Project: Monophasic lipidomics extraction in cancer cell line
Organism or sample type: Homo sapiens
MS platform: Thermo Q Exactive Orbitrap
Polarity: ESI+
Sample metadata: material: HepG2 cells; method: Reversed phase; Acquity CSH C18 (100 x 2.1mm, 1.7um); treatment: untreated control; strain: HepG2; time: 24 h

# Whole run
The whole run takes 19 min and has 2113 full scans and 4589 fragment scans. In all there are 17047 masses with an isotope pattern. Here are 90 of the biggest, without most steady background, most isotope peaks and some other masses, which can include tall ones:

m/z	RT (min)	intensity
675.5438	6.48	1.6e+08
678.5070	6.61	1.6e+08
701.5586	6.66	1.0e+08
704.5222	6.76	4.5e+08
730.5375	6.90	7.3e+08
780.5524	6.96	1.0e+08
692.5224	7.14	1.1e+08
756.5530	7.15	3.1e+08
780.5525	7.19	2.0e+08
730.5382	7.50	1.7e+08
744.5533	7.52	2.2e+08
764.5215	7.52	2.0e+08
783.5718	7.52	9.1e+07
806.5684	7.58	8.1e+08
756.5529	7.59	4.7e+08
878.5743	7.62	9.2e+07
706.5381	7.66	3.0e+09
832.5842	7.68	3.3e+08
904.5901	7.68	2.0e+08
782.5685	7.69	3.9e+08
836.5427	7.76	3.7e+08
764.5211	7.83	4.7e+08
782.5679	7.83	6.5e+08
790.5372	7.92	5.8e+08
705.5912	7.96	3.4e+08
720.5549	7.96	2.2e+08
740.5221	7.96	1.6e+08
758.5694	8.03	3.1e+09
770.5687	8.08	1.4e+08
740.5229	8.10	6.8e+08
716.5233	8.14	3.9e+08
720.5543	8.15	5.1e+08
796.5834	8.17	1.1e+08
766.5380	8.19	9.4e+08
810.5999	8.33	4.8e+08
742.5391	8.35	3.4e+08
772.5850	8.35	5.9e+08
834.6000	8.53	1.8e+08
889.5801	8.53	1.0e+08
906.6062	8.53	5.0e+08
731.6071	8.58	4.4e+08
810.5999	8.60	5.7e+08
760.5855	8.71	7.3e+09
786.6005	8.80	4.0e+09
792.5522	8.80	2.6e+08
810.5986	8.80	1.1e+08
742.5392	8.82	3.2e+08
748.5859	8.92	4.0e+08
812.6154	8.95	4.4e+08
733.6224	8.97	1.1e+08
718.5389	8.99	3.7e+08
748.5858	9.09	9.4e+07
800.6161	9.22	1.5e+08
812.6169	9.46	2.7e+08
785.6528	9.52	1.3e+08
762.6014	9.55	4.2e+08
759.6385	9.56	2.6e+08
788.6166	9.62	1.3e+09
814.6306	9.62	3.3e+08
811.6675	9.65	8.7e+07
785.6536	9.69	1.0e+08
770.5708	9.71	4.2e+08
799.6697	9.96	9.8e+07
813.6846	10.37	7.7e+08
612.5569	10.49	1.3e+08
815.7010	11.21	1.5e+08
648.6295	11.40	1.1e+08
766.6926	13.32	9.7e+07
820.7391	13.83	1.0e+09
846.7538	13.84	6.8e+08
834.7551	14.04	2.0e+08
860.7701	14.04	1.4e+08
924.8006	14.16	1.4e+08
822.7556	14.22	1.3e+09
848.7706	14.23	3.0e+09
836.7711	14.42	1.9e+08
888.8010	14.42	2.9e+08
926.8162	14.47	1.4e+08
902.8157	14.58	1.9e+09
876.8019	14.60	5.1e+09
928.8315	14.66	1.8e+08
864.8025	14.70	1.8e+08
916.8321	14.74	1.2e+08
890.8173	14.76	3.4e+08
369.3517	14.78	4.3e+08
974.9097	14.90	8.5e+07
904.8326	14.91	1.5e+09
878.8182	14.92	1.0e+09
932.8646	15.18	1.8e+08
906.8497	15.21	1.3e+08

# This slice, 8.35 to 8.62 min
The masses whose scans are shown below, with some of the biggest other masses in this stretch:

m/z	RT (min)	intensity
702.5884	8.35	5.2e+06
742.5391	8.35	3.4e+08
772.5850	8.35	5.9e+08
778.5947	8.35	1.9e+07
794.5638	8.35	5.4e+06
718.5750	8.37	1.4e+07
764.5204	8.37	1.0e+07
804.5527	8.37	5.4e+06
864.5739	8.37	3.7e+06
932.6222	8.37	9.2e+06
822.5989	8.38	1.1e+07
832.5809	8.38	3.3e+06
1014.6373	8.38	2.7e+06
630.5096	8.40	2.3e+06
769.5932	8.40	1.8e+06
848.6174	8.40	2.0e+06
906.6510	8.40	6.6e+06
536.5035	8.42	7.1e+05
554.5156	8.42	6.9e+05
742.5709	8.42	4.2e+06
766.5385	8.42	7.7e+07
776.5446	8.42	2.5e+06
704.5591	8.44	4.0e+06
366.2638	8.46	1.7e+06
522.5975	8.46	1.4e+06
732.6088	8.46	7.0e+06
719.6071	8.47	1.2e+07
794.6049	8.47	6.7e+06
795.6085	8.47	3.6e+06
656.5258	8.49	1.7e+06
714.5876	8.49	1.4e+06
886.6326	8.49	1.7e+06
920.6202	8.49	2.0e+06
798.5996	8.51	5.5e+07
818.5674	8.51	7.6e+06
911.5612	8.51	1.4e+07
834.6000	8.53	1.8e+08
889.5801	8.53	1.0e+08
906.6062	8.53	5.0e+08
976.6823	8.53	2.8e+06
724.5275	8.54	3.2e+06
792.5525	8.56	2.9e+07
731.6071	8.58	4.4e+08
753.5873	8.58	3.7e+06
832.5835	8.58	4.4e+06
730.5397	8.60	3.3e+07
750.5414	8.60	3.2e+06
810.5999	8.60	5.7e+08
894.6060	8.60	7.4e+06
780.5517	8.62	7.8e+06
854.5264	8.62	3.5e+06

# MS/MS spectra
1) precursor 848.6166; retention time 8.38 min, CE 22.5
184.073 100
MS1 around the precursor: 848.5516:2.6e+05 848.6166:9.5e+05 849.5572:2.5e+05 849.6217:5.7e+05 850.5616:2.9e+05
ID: Best ion formula, uncertain: C49H87NO8P+.
Peak formulas, by exact mass: 184.073: C5H15NO4P+

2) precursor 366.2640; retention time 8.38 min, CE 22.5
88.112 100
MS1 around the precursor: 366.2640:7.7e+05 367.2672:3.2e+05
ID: Composition C21H36NO4+; not identified further.
Structure candidates for C21H32O4 [M+NH4]+, most likely first: CC(=O)C1(O)CCC2C3CCC4CC(O)CCC4(C)C3C(=O)CC21C, p=0.24 | not listed, p=0.76
Peak formulas, by exact mass: 88.112: C5H14N+

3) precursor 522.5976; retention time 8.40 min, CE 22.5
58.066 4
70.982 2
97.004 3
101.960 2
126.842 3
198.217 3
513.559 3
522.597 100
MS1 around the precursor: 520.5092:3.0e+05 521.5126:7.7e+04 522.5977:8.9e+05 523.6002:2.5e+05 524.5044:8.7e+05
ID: Best ion formula, uncertain: C36H76N+.

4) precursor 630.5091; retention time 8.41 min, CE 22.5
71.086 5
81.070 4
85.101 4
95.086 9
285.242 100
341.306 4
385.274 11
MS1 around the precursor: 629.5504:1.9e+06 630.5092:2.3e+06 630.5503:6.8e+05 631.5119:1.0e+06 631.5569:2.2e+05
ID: Tentative: DG 14:0_22:6 (C39H64O5, [M+NH4]+). Class: diacylglycerol.
Peak formulas, by exact mass: 385.274: C25H37O3+ | 285.242: C17H33O3+ | 95.086: C7H11+ | 85.101: C6H13+ | 81.070: C6H9+ | 71.086: C5H11+

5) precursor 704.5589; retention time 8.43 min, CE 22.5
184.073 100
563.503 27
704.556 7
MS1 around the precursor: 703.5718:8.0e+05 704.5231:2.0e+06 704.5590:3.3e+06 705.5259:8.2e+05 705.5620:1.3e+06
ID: [M+H]+ of PC O-31:1, C39H78NO7P.
Peak formulas, by exact mass: 704.556: C39H79NO7P+ (precursor) | 563.503: C36H67O4+ | 184.073: C5H15NO4P+

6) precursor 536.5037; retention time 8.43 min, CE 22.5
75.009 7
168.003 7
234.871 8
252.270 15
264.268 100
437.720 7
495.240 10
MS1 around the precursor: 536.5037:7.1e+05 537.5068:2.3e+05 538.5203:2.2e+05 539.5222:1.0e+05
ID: Ion C34H66NO3+, likely [M+H]+ of C34H65NO3; structure open. Class: Sphingolipids.
Peak formulas, by exact mass: 264.268: C18H34N+

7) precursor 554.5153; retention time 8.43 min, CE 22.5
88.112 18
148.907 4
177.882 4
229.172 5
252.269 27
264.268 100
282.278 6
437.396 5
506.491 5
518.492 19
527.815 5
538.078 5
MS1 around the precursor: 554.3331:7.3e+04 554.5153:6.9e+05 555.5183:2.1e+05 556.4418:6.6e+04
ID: Composition C34H68NO4+; not identified further.
Peak formulas, by exact mass: 518.492: C34H64NO2+ | 506.491: C33H64NO2+ | 437.396: C28H53O3+ | 282.278: C18H36NO+ | 264.268: C18H34N+ | 252.269: C17H34N+ | 88.112: C5H14N+

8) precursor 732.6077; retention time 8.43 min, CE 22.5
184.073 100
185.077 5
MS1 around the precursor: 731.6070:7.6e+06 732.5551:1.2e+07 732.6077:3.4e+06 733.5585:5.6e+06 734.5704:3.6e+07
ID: Composition C41H84N2O6P+; not identified further. Class: Sphingolipids. What was isolated is the M+1 isotope of that ion. The spectrum may be mixed.

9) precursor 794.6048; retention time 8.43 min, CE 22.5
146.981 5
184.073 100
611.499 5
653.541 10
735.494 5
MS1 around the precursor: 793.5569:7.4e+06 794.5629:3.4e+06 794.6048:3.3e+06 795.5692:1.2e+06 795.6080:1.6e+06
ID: Ion C46H85NO7P+, likely [M+H]+ of C46H84NO7P; structure open. Class: Glycerophospholipids.
Peak formulas, by exact mass: 611.499: C33H72O7P+ | 184.073: C5H15NO4P+

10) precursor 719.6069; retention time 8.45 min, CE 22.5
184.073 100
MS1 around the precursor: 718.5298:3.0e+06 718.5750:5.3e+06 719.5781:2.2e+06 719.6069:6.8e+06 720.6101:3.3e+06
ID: Ion C40H84N2O6P+, likely [M+H]+ of C40H83N2O6P; structure open. Class: Sphingolipids.
Peak formulas, by exact mass: 184.073: C5H15NO4P+

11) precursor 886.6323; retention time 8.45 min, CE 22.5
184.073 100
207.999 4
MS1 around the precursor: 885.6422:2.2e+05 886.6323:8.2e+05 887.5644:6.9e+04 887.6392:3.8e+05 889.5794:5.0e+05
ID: Lipid: PC 44:8 (C52H88NO8P, [M+H]+).
Peak formulas, by exact mass: 184.073: C5H15NO4P+

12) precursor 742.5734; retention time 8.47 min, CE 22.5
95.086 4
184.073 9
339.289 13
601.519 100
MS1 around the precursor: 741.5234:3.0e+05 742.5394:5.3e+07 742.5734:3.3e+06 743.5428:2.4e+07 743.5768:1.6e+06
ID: Best ion formula, uncertain: C42H81NO7P+. Class: Glycerophospholipids. The spectrum may be mixed.
Peak formulas, by exact mass: 601.519: C39H69O4+ | 339.289: C21H39O3+ | 184.073: C5H15NO4P+ | 95.086: C7H11+

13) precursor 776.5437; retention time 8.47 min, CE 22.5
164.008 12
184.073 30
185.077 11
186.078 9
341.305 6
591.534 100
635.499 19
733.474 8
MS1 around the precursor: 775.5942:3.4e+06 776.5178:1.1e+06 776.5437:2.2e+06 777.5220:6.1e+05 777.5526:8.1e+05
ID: Fragments are those of a phosphatidylserine. Mass fits PS 35:1, C41H78NO10P, as [M+H]+.
Peak formulas, by exact mass: 635.499: C35H72O7P+ | 591.534: C38H71O4+ | 341.305: C21H41O3+

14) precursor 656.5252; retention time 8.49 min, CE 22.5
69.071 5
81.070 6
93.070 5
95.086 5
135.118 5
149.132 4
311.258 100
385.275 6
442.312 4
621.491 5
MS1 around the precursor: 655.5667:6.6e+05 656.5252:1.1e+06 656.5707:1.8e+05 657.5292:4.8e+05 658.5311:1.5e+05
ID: Fragments are those of a diacylglycerol. Mass fits DG 16:1_22:6, C41H66O5, as [M+NH4]+.
Peak formulas, by exact mass: 621.491: C41H65O4+ | 385.275: C25H37O3+ | 311.258: C19H35O3+ | 149.132: C11H17+ | 135.118: C10H15+ | 95.086: C7H11+ | 93.070: C7H9+ | 81.070: C6H9+ | 69.071: C5H9+

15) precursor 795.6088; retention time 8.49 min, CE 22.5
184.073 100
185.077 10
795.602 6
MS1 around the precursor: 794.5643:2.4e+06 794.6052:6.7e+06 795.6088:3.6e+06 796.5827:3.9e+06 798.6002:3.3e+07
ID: Probably PC O-38:5, C46H84NO7P, as [M+H]+. What was isolated is the M+1 isotope of that ion.

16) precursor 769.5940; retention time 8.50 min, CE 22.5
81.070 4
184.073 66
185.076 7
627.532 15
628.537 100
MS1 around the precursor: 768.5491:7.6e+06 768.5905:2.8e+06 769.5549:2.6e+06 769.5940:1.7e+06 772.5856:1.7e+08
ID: Probably LPC 36:4, C44H82NO7P, as [M+H]+. What was isolated is the M+1 isotope of that ion. The spectrum may be mixed.

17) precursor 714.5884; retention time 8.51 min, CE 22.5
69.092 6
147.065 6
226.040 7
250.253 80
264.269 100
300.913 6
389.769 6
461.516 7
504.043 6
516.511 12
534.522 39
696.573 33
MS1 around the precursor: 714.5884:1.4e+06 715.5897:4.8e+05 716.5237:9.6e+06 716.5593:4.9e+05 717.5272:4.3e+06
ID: Level 3: HexCer 35:1;O2 | C41H79NO8 | [M+H]+.
Peak formulas, by exact mass: 534.522: C35H68NO2+ | 516.511: C35H66NO+ | 264.269: C18H34N+ | 250.253: C17H32N+ | 147.065: C6H11O4+

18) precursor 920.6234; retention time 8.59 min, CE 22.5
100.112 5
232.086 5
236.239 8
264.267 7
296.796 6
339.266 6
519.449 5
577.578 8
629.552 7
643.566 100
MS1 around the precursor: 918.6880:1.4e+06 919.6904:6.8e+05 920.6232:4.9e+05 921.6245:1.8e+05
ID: Fragments are those of a phosphatidylinositol. Mass fits PI 39:3, C48H87O13P, as [M+NH4]+.
Peak formulas, by exact mass: 643.566: C42H75O4+ | 629.552: C41H73O4+ | 100.112: C6H14N+

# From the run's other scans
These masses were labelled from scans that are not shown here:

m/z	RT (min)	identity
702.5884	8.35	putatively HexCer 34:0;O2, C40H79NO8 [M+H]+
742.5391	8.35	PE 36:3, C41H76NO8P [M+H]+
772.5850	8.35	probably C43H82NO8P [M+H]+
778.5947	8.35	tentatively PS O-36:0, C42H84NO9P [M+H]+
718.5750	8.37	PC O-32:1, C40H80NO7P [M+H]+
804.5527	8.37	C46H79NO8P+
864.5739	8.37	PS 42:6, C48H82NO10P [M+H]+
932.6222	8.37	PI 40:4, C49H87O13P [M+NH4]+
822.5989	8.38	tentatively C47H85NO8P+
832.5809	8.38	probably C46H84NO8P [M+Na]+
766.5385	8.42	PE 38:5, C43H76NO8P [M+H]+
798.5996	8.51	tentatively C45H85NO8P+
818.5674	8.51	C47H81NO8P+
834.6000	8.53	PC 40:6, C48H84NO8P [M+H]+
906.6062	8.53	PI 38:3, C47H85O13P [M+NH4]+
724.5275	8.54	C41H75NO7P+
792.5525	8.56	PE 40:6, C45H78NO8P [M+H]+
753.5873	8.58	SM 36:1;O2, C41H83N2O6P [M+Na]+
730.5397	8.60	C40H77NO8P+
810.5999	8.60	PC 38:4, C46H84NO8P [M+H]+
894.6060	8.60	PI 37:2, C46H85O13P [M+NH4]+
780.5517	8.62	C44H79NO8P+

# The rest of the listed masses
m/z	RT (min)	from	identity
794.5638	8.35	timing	probably [M+Na]+ of the molecule that gives 772.5850 (C43H82NO8P)
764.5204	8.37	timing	probably [M+Na]+ of the molecule that gives 742.5391 (PE 36:3)
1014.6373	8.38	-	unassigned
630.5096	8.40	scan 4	tentatively DG 14:0_22:6 or an isomer, C39H64O5 [M+NH4]+
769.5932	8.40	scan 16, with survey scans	probably an isotope peak of 768.5901
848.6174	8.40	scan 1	tentatively C49H87NO8P+
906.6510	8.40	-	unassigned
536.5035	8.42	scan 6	probably C34H65NO3 [M+H]+
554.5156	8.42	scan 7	C34H68NO4+
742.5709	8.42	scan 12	tentatively C42H81NO7P+ (the spectrum may be mixed)
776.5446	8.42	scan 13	PS 35:1, C41H78NO10P [M+H]+
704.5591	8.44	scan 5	PC O-31:1, C39H78NO7P [M+H]+
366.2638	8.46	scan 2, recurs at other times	C21H36NO4+ (perhaps background, or a peak's tail)
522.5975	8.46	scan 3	tentatively C36H76N+
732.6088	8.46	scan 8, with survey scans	probably an isotope peak of 731.6072
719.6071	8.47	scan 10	probably C40H83N2O6P [M+H]+
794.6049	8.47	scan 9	probably C46H84NO7P [M+H]+
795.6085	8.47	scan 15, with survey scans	probably an isotope peak of 794.6049
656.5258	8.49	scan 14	DG 16:1_22:6, C41H66O5 [M+NH4]+
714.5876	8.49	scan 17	HexCer 35:1;O2, C41H79NO8 [M+H]+
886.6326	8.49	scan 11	PC 44:8, C52H88NO8P [M+H]+
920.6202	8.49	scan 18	PI 39:3, C48H87O13P [M+NH4]+
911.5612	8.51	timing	probably [M+Na]+ of the molecule that gives 906.6062 (PI 38:3)
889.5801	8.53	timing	probably [M+H]+ of the molecule that gives 906.6062 (PI 38:3)
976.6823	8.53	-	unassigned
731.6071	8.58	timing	probably [M+H]+ of the molecule that gives 753.5873 (SM 36:1;O2)
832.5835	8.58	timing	probably [M+Na]+ of the molecule that gives 810.5999 (PC 38:4)
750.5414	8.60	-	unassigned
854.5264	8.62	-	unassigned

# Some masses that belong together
- At 8.35 min, 2 masses probably come from one molecule, PE 36:3 (C41H76NO8P): 742.5391 [M+H]+ and 764.5204 [M+Na]+.
- At 8.35 min, 2 masses probably come from one molecule, C43H82NO8P: 772.5850 [M+H]+ and 794.5638 [M+Na]+.
- At 8.53 min, 3 masses probably come from one molecule, PI 38:3 (C47H85O13P): 906.6062 [M+NH4]+, 889.5801 [M+H]+ and 911.5612 [M+Na]+.
- At 8.58 min, 2 masses probably come from one molecule, SM 36:1;O2 (C41H83N2O6P): 753.5873 [M+Na]+ and 731.6071 [M+H]+.
- At 8.60 min, 2 masses probably come from one molecule, PC 38:4 (C46H84NO8P): 810.5999 [M+H]+ and 832.5835 [M+Na]+.